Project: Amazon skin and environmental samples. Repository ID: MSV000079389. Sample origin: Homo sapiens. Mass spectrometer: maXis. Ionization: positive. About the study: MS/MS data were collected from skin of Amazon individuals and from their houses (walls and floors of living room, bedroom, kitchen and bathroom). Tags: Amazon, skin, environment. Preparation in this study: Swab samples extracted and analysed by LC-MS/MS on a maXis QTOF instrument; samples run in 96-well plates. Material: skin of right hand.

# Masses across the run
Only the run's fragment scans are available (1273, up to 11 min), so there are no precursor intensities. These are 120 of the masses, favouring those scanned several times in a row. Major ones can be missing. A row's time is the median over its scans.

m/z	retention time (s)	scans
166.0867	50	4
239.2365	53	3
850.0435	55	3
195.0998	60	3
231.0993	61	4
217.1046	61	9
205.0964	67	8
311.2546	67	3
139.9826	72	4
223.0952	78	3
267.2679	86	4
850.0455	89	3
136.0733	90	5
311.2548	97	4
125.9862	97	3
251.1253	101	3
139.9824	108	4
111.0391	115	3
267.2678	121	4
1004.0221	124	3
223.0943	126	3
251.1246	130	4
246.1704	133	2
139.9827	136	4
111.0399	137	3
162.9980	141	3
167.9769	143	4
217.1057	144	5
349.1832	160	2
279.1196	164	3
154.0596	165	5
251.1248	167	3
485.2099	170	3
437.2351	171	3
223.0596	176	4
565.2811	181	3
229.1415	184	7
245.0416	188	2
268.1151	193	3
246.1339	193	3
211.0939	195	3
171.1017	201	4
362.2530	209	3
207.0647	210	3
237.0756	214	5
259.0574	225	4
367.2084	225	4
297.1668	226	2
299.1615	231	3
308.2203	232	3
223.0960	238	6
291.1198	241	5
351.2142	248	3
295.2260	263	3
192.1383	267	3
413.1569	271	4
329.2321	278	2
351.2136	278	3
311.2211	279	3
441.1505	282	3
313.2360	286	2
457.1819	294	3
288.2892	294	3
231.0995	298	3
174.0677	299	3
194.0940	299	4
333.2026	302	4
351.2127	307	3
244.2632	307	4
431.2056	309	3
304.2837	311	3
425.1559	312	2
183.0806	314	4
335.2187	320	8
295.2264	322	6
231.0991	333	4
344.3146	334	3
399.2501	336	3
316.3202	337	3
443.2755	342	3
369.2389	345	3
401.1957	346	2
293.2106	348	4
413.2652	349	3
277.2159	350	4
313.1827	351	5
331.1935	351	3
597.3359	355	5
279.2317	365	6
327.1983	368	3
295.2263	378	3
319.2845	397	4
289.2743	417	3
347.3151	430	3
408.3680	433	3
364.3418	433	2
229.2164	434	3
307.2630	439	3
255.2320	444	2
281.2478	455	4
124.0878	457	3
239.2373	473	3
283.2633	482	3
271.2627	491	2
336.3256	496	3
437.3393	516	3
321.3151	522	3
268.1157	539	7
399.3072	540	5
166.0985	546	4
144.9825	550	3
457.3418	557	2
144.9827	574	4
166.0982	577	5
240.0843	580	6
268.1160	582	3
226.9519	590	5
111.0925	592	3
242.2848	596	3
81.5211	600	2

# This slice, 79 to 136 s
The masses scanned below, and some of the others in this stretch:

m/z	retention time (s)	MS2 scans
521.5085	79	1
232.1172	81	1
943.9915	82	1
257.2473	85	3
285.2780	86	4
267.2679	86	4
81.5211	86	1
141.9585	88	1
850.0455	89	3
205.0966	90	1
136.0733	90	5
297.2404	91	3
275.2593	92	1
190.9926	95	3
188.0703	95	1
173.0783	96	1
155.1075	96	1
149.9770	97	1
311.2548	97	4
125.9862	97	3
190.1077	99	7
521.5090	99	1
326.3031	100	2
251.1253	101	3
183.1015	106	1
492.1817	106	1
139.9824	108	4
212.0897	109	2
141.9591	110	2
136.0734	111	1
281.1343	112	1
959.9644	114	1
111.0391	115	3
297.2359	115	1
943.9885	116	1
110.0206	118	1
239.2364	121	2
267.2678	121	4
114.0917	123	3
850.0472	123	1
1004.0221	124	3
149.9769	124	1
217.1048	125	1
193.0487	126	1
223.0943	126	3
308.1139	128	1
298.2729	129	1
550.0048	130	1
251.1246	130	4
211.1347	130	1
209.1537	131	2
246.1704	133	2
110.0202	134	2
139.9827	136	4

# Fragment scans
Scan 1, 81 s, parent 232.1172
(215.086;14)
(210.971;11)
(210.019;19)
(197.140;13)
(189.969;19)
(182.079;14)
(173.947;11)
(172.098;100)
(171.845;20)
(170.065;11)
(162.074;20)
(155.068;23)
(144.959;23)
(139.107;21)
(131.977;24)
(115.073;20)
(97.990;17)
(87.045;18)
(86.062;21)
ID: Tentative composition C10H18NO5+. This scan alone may not settle the call. Some main peaks are unassigned, so the spectrum may be mixed.

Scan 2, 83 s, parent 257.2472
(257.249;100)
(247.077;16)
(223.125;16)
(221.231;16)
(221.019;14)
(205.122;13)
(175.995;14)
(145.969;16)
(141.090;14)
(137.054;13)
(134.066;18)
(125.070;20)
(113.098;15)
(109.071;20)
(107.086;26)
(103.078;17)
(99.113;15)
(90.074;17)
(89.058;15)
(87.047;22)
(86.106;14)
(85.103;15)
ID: Tentative composition C16H33O2+. Some main peaks are unassigned, so the spectrum may be mixed.

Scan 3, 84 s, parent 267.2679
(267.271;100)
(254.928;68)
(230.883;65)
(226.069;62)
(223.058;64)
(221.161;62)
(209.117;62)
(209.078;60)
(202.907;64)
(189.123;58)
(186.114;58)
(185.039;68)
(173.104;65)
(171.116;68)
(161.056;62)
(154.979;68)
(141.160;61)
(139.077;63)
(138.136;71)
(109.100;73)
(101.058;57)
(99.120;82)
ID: Ion formula C18H35O+; adduct and structure open. This scan alone may not settle the call. Some main peaks are unassigned, so the spectrum may be mixed.

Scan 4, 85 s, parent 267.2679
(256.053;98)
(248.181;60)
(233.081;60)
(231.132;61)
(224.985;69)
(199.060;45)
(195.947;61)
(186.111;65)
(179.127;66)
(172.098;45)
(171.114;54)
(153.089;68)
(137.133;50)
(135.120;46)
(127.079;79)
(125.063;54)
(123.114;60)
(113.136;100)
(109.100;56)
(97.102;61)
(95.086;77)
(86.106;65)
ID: Tentative composition C18H35O+. Some main peaks are unassigned, so the spectrum may be mixed.

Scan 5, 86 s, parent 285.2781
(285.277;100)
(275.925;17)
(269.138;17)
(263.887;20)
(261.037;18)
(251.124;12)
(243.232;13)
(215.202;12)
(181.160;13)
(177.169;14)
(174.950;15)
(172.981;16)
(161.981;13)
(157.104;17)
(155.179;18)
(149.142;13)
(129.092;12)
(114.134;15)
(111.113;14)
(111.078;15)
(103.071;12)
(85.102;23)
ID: Tentative composition C18H37O2+. This scan alone may not settle the call. Some main peaks are unassigned, so the spectrum may be mixed.

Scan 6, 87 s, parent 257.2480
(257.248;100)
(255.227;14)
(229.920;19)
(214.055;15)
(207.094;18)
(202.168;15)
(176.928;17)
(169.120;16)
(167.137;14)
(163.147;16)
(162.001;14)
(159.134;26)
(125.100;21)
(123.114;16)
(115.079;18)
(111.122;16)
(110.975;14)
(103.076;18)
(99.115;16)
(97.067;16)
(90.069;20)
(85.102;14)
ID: Tentative composition C16H33O2+. Some main peaks are unassigned, so the spectrum may be mixed.

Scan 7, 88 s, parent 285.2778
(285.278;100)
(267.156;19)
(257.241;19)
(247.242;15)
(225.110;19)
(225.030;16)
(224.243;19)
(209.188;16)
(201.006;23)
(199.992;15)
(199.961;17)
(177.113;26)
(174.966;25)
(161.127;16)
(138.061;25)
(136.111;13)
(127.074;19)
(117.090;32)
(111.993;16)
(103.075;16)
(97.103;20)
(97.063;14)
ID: Tentative composition C18H37O2+. This scan alone may not settle the call. Some main peaks are unassigned, so the spectrum may be mixed.

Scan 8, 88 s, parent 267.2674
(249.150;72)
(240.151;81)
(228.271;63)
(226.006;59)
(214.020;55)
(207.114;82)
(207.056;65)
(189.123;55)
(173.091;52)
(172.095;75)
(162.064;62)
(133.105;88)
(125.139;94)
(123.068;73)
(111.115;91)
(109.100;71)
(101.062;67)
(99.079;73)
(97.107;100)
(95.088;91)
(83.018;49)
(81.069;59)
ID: Tentative composition C18H35O+. This scan alone may not settle the call. Some main peaks are unassigned, so the spectrum may be mixed.

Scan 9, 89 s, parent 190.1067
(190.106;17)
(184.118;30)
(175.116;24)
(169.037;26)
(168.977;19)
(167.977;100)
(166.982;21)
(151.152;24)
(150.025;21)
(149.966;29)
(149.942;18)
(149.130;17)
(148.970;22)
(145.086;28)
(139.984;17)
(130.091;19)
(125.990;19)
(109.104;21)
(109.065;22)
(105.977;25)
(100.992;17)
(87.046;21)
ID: Ion formula C8H16NO4+; adduct and structure open. This scan alone may not settle the call. Some main peaks are unassigned, so the spectrum may be mixed.

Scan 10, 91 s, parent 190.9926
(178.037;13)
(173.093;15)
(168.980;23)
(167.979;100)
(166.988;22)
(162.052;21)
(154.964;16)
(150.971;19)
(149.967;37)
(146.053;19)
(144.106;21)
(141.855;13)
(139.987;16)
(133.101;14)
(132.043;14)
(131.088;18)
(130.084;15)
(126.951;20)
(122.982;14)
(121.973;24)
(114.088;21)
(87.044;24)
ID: No formula scored well. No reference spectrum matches.

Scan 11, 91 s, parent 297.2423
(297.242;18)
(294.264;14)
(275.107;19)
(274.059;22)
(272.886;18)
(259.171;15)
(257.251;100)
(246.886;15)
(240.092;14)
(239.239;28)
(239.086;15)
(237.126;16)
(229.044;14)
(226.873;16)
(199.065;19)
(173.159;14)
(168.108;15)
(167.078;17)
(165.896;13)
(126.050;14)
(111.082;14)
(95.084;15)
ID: Tentative composition C18H33O3+. Some main peaks are unassigned, so the spectrum may be mixed.

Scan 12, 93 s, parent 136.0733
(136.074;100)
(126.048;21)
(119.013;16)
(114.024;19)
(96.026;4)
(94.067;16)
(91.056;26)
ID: Tentative composition C6H11NNaO+. This scan alone may not settle the call.

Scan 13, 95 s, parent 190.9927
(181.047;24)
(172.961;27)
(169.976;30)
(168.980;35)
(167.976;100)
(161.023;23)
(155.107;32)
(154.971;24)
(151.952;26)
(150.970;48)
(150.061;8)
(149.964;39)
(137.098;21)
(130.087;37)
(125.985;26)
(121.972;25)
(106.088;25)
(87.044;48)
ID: Neutral losses: 2 H2O to 154.971. No formula scored well. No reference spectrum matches.

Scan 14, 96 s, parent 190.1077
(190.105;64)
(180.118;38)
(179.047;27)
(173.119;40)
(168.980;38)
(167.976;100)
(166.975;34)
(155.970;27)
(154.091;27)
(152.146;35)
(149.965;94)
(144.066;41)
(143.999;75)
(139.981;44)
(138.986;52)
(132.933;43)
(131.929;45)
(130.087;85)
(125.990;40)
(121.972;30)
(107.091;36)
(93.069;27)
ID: Neutral losses: C2H6O to 144.066, C2H4O2 to 130.087. Fragments with one fitting formula: 144.066 C6H10NO3+, 130.087 C6H12NO2+. No formula scored well. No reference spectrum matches.

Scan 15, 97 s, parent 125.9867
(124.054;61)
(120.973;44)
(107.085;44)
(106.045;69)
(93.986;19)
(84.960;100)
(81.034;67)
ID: No formula scored well. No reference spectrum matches.

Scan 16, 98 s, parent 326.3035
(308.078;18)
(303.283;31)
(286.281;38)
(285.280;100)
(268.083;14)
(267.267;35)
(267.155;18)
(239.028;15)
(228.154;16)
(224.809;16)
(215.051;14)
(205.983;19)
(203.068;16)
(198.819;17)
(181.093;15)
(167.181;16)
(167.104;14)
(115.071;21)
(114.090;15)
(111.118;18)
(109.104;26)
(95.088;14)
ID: Tentative composition C20H40NO2+. This scan alone may not settle the call. Some main peaks are unassigned, so the spectrum may be mixed.

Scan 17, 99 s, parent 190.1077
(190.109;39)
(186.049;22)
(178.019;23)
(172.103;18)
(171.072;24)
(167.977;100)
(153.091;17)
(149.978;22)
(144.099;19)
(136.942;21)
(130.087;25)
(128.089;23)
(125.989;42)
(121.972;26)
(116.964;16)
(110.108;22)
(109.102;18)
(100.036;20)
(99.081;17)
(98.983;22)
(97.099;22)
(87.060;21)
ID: Tentative composition C8H16NO4+. Some main peaks are unassigned, so the spectrum may be mixed.

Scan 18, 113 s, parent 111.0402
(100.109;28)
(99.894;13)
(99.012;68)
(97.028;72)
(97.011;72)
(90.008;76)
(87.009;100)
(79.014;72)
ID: Neutral losses: CH4O to 79.014. No formula scored well. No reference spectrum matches.

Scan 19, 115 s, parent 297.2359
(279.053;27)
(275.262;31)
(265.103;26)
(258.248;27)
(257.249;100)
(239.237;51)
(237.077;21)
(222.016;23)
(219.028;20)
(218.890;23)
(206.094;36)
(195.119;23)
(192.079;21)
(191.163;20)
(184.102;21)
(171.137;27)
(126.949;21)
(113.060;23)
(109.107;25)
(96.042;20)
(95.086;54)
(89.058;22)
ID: Fragments with one fitting formula: 95.086 C7H11+. No formula scored well. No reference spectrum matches.

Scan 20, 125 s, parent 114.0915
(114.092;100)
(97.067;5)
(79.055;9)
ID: Ion formula C6H12NO+; adduct and structure open. Estimated probability 1.00.
Peaks: 114.092 = precursor; 79.055 = C6H7+ (loss of H2O + NH3)

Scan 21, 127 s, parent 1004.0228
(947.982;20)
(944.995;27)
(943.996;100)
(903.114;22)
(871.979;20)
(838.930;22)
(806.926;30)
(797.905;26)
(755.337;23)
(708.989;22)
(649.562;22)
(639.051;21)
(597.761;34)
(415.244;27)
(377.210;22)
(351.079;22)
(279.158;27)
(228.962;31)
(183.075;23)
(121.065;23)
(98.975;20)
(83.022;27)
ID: Neutral losses: C2H4O2 to 943.996, C5H8O4 to 871.979. No formula scored well. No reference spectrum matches.

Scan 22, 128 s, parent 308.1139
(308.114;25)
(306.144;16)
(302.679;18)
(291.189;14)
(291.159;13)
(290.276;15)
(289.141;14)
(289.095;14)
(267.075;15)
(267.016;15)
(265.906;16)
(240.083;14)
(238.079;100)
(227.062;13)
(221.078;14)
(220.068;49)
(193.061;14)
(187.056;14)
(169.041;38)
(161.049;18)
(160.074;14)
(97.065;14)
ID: Fragments with one fitting formula: 97.065 C6H9O+. No formula scored well. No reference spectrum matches.

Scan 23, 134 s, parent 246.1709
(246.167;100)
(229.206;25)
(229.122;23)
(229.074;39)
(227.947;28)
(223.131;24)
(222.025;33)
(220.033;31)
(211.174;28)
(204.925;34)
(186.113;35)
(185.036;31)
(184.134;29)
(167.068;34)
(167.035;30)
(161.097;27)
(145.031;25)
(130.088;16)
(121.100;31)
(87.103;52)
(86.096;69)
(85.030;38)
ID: Fragments with one fitting formula: 86.096 C5H12N+. Commonly read as 86.096 (leucine or isoleucine immonium), though other structures fit. No formula scored well. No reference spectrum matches.

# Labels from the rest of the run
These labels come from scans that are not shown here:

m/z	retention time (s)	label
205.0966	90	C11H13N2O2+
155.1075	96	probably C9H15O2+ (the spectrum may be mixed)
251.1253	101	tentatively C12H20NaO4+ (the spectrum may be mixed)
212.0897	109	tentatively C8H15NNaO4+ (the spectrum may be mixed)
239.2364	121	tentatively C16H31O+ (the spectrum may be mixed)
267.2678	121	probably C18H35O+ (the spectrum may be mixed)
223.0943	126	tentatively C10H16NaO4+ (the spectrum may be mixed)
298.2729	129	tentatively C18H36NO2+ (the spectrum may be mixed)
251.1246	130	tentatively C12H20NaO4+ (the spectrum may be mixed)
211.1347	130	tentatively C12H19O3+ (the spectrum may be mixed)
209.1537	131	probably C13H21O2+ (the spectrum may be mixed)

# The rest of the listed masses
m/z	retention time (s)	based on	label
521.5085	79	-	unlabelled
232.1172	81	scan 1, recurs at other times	tentatively C10H18NO5+ (the spectrum may be mixed) (perhaps background, or a peak's tail)
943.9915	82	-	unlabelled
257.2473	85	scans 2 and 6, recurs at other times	tentatively C16H33O2+ (the spectrum may be mixed) (perhaps background, or a peak's tail)
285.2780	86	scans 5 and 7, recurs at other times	tentatively C18H37O2+ (the spectrum may be mixed) (perhaps background, or a peak's tail)
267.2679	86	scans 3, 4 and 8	probably C18H35O+ (the spectrum may be mixed)
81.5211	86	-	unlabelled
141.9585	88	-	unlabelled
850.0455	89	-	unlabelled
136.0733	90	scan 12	tentatively C6H11NNaO+
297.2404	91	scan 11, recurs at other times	tentatively C18H33O3+ (the spectrum may be mixed) (perhaps background, or a peak's tail)
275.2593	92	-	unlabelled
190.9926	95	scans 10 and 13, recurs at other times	unlabelled (perhaps background, or a peak's tail)
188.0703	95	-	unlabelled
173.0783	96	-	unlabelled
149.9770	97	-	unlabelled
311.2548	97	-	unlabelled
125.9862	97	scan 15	unlabelled
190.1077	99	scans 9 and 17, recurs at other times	probably C8H16NO4+ (the spectrum may be mixed) (perhaps background, or a peak's tail)
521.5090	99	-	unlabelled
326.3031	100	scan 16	tentatively C20H40NO2+ (the spectrum may be mixed)
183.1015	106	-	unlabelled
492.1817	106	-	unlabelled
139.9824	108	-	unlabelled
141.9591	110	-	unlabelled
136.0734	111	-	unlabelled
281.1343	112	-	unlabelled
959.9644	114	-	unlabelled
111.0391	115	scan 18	unlabelled
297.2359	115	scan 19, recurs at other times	unlabelled (perhaps background, or a peak's tail)
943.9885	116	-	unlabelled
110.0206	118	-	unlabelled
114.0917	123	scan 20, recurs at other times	C6H12NO+ (perhaps background, or a peak's tail)
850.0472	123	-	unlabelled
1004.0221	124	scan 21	unlabelled
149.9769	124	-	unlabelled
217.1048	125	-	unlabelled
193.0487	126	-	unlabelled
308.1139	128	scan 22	unlabelled
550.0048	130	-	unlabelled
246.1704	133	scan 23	unlabelled
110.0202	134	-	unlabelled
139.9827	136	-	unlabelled